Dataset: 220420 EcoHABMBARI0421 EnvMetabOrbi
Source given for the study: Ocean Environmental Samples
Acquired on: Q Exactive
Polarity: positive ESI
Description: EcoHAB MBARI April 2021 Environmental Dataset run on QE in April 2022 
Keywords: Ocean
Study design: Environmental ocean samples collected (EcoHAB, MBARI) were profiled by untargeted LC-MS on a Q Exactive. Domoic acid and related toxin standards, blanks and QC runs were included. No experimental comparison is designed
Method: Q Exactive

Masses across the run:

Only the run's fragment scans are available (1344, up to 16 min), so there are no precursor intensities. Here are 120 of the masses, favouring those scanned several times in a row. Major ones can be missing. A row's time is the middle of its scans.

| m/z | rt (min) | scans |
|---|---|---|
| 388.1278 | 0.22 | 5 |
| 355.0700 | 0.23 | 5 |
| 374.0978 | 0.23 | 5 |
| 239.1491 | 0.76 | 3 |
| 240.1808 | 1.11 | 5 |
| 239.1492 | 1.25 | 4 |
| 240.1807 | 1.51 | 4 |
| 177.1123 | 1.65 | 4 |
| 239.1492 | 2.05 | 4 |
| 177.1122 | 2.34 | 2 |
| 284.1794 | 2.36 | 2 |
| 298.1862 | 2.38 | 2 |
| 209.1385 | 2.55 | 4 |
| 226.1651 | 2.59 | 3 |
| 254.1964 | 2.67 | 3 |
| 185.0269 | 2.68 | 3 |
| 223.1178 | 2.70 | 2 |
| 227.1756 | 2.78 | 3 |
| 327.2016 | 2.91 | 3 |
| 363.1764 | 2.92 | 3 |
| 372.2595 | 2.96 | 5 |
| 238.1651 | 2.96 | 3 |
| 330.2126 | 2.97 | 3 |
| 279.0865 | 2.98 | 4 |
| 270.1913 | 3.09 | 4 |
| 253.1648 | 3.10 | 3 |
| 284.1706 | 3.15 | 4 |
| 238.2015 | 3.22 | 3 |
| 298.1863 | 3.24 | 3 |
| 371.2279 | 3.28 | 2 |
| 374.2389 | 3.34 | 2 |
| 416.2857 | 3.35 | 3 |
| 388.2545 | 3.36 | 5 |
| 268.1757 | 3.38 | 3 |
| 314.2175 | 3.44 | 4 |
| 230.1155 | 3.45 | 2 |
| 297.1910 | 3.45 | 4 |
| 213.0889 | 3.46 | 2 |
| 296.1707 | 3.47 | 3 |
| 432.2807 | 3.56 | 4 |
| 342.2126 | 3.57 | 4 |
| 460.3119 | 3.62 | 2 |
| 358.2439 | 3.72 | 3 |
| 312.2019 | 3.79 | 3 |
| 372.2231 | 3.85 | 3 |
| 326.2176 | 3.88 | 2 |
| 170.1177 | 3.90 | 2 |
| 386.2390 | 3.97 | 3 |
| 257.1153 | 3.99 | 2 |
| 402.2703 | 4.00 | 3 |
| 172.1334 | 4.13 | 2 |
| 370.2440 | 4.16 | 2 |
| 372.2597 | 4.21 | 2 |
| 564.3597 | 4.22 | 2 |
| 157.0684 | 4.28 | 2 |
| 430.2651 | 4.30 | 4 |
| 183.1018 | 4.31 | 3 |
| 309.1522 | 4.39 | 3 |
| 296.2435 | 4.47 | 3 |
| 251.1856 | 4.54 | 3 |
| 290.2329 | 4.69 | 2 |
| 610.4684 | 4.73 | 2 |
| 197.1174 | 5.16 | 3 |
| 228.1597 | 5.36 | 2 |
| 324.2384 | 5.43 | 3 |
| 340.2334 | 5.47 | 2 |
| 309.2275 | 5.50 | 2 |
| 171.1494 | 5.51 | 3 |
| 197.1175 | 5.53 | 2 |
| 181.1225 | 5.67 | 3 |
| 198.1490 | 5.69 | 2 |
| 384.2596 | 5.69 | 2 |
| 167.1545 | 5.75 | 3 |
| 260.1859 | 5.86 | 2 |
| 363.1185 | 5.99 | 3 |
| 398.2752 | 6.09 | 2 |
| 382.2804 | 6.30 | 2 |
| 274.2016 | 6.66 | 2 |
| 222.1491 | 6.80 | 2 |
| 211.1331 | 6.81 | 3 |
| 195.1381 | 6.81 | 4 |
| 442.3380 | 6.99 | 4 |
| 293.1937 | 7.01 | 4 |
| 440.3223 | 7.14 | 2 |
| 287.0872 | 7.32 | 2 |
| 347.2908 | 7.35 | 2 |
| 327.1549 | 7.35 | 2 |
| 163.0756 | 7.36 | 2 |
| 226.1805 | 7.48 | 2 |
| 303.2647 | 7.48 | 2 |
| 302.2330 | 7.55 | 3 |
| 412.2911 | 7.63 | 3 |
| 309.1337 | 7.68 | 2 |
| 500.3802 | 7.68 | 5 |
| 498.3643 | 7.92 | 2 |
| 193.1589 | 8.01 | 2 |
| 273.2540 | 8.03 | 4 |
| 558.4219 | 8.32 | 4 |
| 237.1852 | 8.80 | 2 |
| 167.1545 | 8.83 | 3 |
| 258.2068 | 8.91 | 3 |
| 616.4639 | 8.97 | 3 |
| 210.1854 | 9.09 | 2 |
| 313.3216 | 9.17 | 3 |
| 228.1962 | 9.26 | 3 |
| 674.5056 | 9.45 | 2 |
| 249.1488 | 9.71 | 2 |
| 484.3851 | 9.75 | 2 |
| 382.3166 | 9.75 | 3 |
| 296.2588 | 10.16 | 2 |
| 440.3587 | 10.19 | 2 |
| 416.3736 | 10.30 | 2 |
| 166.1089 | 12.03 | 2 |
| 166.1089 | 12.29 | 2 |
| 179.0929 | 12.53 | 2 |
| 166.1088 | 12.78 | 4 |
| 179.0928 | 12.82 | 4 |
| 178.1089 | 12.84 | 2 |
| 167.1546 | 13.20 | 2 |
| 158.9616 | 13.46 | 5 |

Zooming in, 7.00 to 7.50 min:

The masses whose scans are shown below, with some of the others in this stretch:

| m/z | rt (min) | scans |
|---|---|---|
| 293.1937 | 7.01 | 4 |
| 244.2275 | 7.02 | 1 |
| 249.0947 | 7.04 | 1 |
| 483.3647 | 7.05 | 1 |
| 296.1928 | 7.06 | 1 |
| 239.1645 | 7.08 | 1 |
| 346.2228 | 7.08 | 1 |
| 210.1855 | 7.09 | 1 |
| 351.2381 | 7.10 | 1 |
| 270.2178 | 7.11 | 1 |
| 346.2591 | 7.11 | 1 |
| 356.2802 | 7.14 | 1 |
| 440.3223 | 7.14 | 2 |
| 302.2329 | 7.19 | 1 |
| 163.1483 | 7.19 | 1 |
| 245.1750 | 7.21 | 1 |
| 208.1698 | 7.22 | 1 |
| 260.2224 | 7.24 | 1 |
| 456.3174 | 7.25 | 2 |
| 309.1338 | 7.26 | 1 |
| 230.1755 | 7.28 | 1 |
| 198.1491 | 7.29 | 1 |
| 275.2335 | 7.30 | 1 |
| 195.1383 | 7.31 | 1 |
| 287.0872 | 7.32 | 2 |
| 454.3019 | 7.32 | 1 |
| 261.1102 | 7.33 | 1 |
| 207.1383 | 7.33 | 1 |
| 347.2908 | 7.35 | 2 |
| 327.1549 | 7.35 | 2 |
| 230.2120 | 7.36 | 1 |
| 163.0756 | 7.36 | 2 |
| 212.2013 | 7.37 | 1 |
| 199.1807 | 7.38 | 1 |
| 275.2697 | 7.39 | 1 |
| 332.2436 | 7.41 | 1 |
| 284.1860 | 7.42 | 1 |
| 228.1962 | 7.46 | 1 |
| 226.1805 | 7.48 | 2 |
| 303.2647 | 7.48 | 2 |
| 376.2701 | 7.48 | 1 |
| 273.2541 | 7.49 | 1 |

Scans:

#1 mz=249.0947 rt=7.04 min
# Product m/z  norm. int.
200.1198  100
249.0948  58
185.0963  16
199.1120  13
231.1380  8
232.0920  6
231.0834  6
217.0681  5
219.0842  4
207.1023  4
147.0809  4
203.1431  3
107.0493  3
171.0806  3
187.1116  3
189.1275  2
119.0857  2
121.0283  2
Reads as calcium adduct ion (CaC8H21N2O2S+). (p = 0.58)

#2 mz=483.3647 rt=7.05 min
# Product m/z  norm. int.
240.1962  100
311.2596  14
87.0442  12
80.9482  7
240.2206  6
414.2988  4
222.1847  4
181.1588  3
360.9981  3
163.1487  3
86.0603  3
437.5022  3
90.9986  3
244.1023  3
Ion formula C23H51N2O8+; adduct and structure open. Another ion of the same compound would help confirm this. (p = 0.97).
Peak assignments: 87.0442 C4H7O2+; 240.1962 C14H26NO2+

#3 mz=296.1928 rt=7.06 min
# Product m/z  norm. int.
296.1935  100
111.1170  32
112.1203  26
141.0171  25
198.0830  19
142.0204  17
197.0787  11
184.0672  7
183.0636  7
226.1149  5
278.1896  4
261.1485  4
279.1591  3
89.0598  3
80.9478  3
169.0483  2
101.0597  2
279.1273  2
Small ions: 111.1170 C8H15+, 101.0597 C5H9O2+, 89.0598 C4H9O2+. No formula scored well. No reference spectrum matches.

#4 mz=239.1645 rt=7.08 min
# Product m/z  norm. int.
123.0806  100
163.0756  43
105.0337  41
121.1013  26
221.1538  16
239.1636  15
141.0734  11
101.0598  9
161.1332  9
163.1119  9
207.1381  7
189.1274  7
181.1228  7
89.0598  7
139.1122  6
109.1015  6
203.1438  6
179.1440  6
Ion formula C14H23O3+; adduct and structure open. (p = 1.00).
Peak assignments: 101.0598 C5H9O2+; 105.0337 C7H5O+; 109.1015 C8H13+; 121.1013 C9H13+; 123.0806 C8H11O+; 139.1122 C9H15O+; 161.1332 C12H17+; 163.1119 C11H15O+; 179.1440 C12H19O+; 181.1228 C11H17O2+; 189.1274 C13H17O+; 203.1438 C14H19O+; 207.1381 C13H19O2+; 221.1538 C14H21O2+; 239.1636 precursor

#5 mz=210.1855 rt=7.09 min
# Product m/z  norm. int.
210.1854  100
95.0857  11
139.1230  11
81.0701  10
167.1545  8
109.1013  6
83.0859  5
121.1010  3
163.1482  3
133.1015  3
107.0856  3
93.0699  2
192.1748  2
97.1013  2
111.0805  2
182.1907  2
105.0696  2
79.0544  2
Ion formula C13H24NO+; adduct and structure open. (p = 1.00).
Peak assignments: 79.0544 C6H7+; 81.0701 C6H9+; 83.0859 C6H11+; 93.0699 C7H9+; 95.0857 C7H11+; 97.1013 C7H13+; 105.0696 C8H9+; 107.0856 C8H11+; 109.1013 C8H13+; 111.0805 C7H11O+; 121.1010 C9H13+; 133.1015 C10H13+; 163.1482 C12H19+; 182.1907 C12H24N+; 192.1748 C13H22N+; 210.1854 precursor

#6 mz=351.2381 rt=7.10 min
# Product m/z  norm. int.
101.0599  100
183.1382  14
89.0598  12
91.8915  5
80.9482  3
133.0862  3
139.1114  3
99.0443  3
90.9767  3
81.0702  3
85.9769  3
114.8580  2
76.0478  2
Tentative composition C17H35O7+. (p = 0.83).
Candidates for C17H34O7 [M+H]+, with the chance of each: CCCCOCCOCC1COCCOCCOCCOCCO1, p=0.11; not listed, p=0.89
Peak assignments: 89.0598 C4H9O2+; 101.0599 C5H9O2+; 183.1382 C11H19O2+

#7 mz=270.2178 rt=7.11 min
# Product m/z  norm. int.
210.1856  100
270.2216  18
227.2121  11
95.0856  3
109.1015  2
C14H28N3O2+; most likely C14H27N3O2 as [M+H]+. No structure assigned. (p = 0.89).
Peak assignments: 210.1856 C13H24NO+; 227.2121 C13H27N2O+

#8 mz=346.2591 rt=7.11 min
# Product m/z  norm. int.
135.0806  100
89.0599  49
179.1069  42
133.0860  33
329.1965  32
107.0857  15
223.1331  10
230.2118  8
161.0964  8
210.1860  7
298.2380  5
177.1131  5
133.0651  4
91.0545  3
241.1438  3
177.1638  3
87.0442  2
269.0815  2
C18H36NO5+; most likely C18H32O5 as [M+NH4]+. No structure assigned. (p = 0.84).
Peak assignments: 107.0857 C8H11+; 135.0806 C9H11O+; 161.0964 C11H13O+; 179.1069 C11H15O2+; 210.1860 C13H24NO+; 230.2118 C13H28NO2+; 298.2380 C17H32NO3+

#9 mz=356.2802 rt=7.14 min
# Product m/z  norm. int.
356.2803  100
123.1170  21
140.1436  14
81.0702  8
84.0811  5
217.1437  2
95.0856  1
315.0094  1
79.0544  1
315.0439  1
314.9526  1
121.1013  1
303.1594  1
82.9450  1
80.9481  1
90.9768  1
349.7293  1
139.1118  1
Ion formula C20H38NO4+; adduct and structure open. (p = 1.00). Class: Fatty Acyls.
Peak assignments: 79.0544 C6H7+; 81.0702 C6H9+; 84.0811 C5H10N+; 95.0856 C7H11+; 123.1170 C9H15+; 140.1436 C9H18N+; 217.1437 C11H21O4+; 356.2803 precursor

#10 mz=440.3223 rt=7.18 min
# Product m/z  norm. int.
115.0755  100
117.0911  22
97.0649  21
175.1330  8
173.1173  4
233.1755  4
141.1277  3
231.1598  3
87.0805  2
C21H46NO8+; most likely C21H42O8 as [M+NH4]+. No structure assigned. (p = 0.99). Class: Organooxygen compounds.
Candidates for C21H42O8 [M+NH4]+, with the chance of each: CC(O)COC(C)COC(C)COC(C)COC(C)COC(C)COCC1CO1 (in silico), p=0.13; not listed, p=0.87
Peak assignments: 97.0649 C6H9O+; 115.0755 C6H11O2+; 117.0911 C6H13O2+; 173.1173 C9H17O3+; 175.1330 C9H19O3+

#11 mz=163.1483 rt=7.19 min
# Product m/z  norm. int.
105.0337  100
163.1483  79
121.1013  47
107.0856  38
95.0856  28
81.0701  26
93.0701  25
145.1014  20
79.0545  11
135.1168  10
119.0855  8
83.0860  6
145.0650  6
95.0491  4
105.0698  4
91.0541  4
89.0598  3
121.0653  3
Tentative composition C12H19+. (p = 0.81).
Peak assignments: 79.0545 C6H7+; 81.0701 C6H9+; 83.0860 C6H11+; 93.0701 C7H9+; 95.0856 C7H11+; 107.0856 C8H11+; 119.0855 C9H11+; 121.1013 C9H13+; 135.1168 C10H15+; 163.1483 precursor

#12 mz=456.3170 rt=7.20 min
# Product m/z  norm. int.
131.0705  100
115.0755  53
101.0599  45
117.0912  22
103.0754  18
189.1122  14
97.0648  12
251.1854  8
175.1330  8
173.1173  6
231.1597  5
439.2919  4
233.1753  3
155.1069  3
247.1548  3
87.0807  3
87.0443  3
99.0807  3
C21H46NO9+; most likely C21H42O9 as [M+NH4]+. No structure assigned. (p = 0.84).
Peak assignments: 97.0648 C6H9O+; 101.0599 C5H9O2+; 103.0754 C5H11O2+; 115.0755 C6H11O2+; 117.0912 C6H13O2+; 131.0705 C6H11O3+; 173.1173 C9H17O3+; 175.1330 C9H19O3+; 189.1122 C9H17O4+; 231.1597 C12H23O4+; 251.1854 C12H27O5+; 439.2919 C21H43O9+

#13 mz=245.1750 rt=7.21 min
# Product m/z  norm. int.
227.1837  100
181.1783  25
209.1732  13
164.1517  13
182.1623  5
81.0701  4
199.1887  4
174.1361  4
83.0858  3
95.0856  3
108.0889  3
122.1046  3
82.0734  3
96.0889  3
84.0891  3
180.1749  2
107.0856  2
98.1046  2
Tentative composition C13H25O4+. Some main peaks are unassigned, so the spectrum may be mixed.

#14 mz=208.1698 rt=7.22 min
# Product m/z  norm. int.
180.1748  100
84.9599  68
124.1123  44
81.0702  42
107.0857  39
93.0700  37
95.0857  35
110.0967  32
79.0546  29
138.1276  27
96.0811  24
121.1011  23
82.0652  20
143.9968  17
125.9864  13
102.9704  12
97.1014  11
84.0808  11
Ion formula C13H22NO+; adduct and structure open. (p = 0.99).
Candidates for C13H23NO2 [M+H-H2O]+, with the chance of each: 12-cyanododecanoic acid, N#CCCCCCCCCCCCC(=O)O, p=0.22; not listed, p=0.78
Peak assignments: 79.0546 C6H7+; 81.0702 C6H9+; 82.0652 C5H8N+; 84.0808 C5H10N+; 93.0700 C7H9+; 95.0857 C7H11+; 96.0811 C6H10N+; 97.1014 C7H13+; 107.0857 C8H11+; 110.0967 C7H12N+; 121.1011 C9H13+; 124.1123 C8H14N+; 138.1276 C9H16N+; 180.1748 C12H22N+

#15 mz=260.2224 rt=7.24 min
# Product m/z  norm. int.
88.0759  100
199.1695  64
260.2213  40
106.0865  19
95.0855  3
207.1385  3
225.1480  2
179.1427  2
Ion formula C14H30NO3+; adduct and structure open. (p = 1.00). Class: Fatty Acyls.
Peak assignments: 88.0759 C4H10NO+; 106.0865 C4H12NO2+; 199.1695 C12H23O2+; 260.2213 precursor

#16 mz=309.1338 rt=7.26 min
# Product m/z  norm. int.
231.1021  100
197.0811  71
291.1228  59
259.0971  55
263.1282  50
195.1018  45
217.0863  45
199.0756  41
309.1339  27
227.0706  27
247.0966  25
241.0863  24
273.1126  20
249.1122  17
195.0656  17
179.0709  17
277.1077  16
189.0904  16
C16H21O6+; most likely C16H20O6 as [M+H]+. No structure assigned. (p = 0.97). Class: Prenol lipids.
Peak assignments: 179.0709 C10H11O3+; 189.0904 C12H13O2+; 195.0656 C10H11O4+; 195.1018 C11H15O3+; 197.0811 C10H13O4+; 199.0756 C13H11O2+; 217.0863 C13H13O3+; 227.0706 C14H11O3+; 231.1021 C14H15O3+; 241.0863 C15H13O3+; 247.0966 C14H15O4+; 249.1122 C14H17O4+; 259.0971 C15H15O4+; 263.1282 C15H19O4+; 273.1126 C16H17O4+; 277.1077 C15H17O5+; 291.1228 C16H19O5+; 309.1339 precursor

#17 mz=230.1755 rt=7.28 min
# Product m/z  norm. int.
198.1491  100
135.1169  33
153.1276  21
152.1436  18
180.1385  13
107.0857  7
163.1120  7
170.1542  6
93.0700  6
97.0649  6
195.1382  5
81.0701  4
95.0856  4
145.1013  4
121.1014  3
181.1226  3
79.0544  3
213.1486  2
Ion formula C12H24NO3+; adduct and structure open. (p = 1.00). Class: Fatty Acyls.
Peak assignments: 81.0701 C6H9+; 93.0700 C7H9+; 95.0856 C7H11+; 97.0649 C6H9O+; 107.0857 C8H11+; 135.1169 C10H15+; 152.1436 C10H18N+; 153.1276 C10H17O+; 163.1120 C11H15O+; 170.1542 C10H20NO+; 180.1385 C11H18NO+; 195.1382 C12H19O2+; 198.1491 C11H20NO2+

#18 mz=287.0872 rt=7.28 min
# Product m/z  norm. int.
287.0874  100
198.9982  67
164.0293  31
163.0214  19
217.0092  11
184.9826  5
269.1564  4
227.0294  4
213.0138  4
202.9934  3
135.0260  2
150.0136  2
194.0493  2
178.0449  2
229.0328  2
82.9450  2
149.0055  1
Tentative formulas, best first: C13H20O3PS+ 0.32. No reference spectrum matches.

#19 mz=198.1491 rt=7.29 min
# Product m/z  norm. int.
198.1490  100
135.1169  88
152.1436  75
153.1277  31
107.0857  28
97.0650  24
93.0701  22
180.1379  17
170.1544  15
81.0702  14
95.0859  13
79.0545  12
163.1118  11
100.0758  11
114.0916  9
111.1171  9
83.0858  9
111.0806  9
Ion formula C11H20NO2+; adduct and structure open. (p = 1.00).
Peak assignments: 79.0545 C6H7+; 81.0702 C6H9+; 83.0858 C6H11+; 93.0701 C7H9+; 95.0859 C7H11+; 97.0650 C6H9O+; 100.0758 C5H10NO+; 107.0857 C8H11+; 111.0806 C7H11O+; 111.1171 C8H15+; 114.0916 C6H12NO+; 135.1169 C10H15+; 152.1436 C10H18N+; 153.1277 C10H17O+; 163.1118 C11H15O+; 170.1544 C10H20NO+; 180.1379 C11H18NO+; 198.1490 precursor

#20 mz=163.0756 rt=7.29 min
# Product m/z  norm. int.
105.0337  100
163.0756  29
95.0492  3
C10H11O2+; most likely C10H10O2 as [M+H]+. No structure assigned. (p = 0.98).
Candidates for C10H10O2 [M+H]+, with the chance of each: Allyl benzoate, C=CCOC(=O)c1ccccc1, p=0.30; cyclopropyl benzoate, O=C(OC1CC1)c1ccccc1, p=0.22; Benzoylacetone, CC(=O)CC(=O)c1ccccc1, p=0.19; not listed, p=0.29
Peak assignments: 105.0337 C7H5O+; 163.0756 precursor

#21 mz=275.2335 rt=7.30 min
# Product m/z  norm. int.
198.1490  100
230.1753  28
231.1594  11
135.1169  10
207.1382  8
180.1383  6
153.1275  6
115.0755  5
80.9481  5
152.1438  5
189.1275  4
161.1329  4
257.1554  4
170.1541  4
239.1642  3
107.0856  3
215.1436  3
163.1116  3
Tentative composition C14H31N2O3+. (p = 0.67).
Peak assignments: 115.0755 C6H11O2+; 135.1169 C10H15+; 180.1383 C11H18NO+; 198.1490 C11H20NO2+; 230.1753 C12H24NO3+

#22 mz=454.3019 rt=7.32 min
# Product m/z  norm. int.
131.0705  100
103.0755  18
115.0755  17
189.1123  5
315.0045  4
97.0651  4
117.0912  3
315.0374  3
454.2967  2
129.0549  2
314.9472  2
Tentative composition C21H44NO9+. (p = 0.66).
Peak assignments: 103.0755 C5H11O2+; 115.0755 C6H11O2+; 131.0705 C6H11O3+; 189.1123 C9H17O4+; 454.2967 precursor

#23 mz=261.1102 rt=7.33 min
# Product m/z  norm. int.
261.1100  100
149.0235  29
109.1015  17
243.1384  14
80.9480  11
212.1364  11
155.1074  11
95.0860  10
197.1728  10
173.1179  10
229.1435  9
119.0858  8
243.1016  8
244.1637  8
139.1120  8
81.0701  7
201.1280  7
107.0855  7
C13H18NaO4+; most likely C13H18O4 as [M+Na]+. No structure assigned. This scan alone may not settle the call. (p = 0.83).
Peak assignments: 81.0701 C6H9+; 95.0860 C7H11+; 107.0855 C8H11+; 109.1015 C8H13+; 119.0858 C9H11+; 139.1120 C9H15O+; 149.0235 C8H5O3+; 155.1074 C9H15O2+; 173.1179 C9H17O3+; 261.1100 precursor

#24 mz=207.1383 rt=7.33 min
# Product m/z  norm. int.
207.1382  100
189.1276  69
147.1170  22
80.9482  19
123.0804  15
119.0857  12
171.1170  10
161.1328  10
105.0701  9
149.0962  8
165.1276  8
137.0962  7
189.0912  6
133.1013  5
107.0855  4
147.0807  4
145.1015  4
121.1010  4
Ion formula C13H19O2+; adduct and structure open. (p = 1.00).
Candidates for C13H18O2 [M+H]+, with the chance of each: 4-Oxo-b-ionone, CC(=O)C=CC1=C(C)C(=O)CCC1(C)C, p=0.07; 3,5,5-trimethyl-4-[(E)-3-oxobut-1-enyl]cyclohex-2-en-1-one, CC(=O)C=CC1C(C)=CC(=O)CC1(C)C, p=0.05; CC1=CCC2(O1)C(C)=CC(=O)CC2(C)C, p=0.05; not listed, p=0.83
Peak assignments: 105.0701 C8H9+; 107.0855 C8H11+; 119.0857 C9H11+; 121.1010 C9H13+; 123.0804 C8H11O+; 133.1013 C10H13+; 137.0962 C9H13O+; 145.1015 C11H13+; 147.0807 C10H11O+; 147.1170 C11H15+; 149.0962 C10H13O+; 161.1328 C12H17+; 165.1276 C11H17O+; 171.1170 C13H15+; 189.1276 C13H17O+; 207.1382 precursor

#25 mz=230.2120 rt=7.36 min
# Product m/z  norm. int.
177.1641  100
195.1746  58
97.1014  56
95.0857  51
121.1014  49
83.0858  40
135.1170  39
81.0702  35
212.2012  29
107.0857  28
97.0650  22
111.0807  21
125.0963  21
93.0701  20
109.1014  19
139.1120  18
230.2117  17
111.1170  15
Ion formula C13H28NO2+; adduct and structure open. (p = 0.99). Class: Fatty Acyls.
Peak assignments: 81.0702 C6H9+; 83.0858 C6H11+; 93.0701 C7H9+; 95.0857 C7H11+; 97.0650 C6H9O+; 97.1014 C7H13+; 107.0857 C8H11+; 109.1014 C8H13+; 111.0807 C7H11O+; 111.1170 C8H15+; 121.1014 C9H13+; 125.0963 C8H13O+; 135.1170 C10H15+; 177.1641 C13H21+; 195.1746 C13H23O+; 212.2012 C13H26NO+; 230.2117 precursor

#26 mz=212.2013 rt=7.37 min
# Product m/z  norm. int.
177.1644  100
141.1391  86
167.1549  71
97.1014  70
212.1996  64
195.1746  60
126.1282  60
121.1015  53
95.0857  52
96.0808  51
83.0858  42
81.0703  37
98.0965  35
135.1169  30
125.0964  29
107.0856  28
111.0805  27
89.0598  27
Mass differences fit NH3 to 195.1746, H2O + NH3 to 177.1644. Small ions: 167.1549 C10H19N2+, 141.1391 C8H17N2+, 126.1282 C8H16N+, 125.0964 C8H13O+, 111.0805 C7H11O+, 98.0965 C6H12N+, 97.1014 C7H13+, 96.0808 C6H10N+, 95.0857 C7H11+, 83.0858 C6H11+, 81.0703 C6H9+. No formula scored well. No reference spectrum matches.

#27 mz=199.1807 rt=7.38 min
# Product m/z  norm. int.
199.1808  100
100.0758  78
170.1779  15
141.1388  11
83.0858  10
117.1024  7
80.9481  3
C11H23N2O+; most likely C11H22N2O as [M+H]+. No structure assigned. (p = 0.94).
Peak assignments: 83.0858 C6H11+; 100.0758 C5H10NO+; 117.1024 C5H13N2O+; 141.1388 C8H17N2+; 199.1808 precursor

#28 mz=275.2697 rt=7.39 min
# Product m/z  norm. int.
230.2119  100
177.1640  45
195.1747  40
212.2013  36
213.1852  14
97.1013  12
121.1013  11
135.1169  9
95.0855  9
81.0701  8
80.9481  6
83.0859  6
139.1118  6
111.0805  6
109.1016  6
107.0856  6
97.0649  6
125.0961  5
Mass differences fit C2H7N to 230.2119. Small ions: 97.1013 C7H13+, 83.0859 C6H11+. Tentative formulas, best first: C15H35N2O2+ 0.17. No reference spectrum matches.

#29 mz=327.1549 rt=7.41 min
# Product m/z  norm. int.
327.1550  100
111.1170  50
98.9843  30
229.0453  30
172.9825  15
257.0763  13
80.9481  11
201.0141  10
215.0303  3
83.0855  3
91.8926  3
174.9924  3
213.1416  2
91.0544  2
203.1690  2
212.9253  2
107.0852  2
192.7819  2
Small ions: 111.1170 C8H15+, 83.0855 C6H11+. No formula scored well. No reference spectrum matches.

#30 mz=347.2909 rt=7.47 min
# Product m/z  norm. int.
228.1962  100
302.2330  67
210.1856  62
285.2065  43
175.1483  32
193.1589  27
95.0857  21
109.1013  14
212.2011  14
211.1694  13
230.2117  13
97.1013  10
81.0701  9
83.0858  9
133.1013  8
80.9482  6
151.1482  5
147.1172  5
Mass differences fit C2H7N to 302.2330. Small ions: 151.1482 C11H19+, 147.1172 C11H15+, 133.1013 C10H13+, 109.1013 C8H13+, 97.1013 C7H13+, 95.0857 C7H11+, 83.0858 C6H11+, 81.0701 C6H9+. Tentative formulas, best first: C18H39N2O4+ 0.18. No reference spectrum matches.

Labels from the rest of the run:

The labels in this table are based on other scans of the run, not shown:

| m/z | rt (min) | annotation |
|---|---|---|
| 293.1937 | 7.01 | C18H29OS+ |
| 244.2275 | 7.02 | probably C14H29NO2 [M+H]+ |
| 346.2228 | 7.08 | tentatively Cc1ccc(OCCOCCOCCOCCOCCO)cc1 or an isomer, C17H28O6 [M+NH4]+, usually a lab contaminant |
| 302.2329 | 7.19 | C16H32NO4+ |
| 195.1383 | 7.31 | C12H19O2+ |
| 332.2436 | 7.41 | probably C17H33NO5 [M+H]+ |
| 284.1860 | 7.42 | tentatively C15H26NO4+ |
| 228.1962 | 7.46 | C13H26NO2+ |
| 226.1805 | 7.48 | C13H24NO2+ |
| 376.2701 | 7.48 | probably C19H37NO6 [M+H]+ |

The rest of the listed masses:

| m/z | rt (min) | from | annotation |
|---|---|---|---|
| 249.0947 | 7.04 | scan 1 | probably a calcium adduct ion |
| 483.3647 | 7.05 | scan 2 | probably C23H51N2O8+ |
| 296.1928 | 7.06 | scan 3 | not assigned |
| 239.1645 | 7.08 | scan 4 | C14H23O3+ |
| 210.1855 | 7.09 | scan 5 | C13H24NO+ |
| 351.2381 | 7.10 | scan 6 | tentatively C17H35O7+ |
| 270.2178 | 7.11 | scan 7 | probably C14H27N3O2 [M+H]+ |
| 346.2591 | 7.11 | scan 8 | probably C18H32O5 [M+NH4]+ |
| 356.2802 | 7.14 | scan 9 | C20H38NO4+ |
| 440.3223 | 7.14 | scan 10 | probably C21H42O8 [M+NH4]+ |
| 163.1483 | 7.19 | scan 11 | tentatively C12H19+ |
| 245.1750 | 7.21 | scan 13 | tentatively C13H25O4+ (the spectrum may be mixed) |
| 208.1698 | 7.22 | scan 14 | C13H22NO+ |
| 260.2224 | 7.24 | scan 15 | C14H30NO3+ |
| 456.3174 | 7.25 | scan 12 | probably C21H42O9 [M+NH4]+ |
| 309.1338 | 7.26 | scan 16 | probably C16H20O6 [M+H]+ |
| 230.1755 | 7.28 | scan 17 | C12H24NO3+ |
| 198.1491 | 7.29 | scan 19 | C11H20NO2+ |
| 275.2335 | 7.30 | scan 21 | tentatively C14H31N2O3+ |
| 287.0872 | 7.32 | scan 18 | not assigned |
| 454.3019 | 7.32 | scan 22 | tentatively C21H44NO9+ |
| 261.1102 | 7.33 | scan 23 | probably C13H18O4 [M+Na]+ |
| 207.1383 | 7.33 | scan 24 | C13H19O2+ |
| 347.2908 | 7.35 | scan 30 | not assigned |
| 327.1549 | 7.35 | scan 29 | not assigned |
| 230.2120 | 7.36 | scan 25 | C13H28NO2+ |
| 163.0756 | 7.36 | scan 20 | probably C10H10O2 [M+H]+ |
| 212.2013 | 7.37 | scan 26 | not assigned |
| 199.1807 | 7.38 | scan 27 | probably C11H22N2O [M+H]+ |
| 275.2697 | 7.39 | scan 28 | not assigned |
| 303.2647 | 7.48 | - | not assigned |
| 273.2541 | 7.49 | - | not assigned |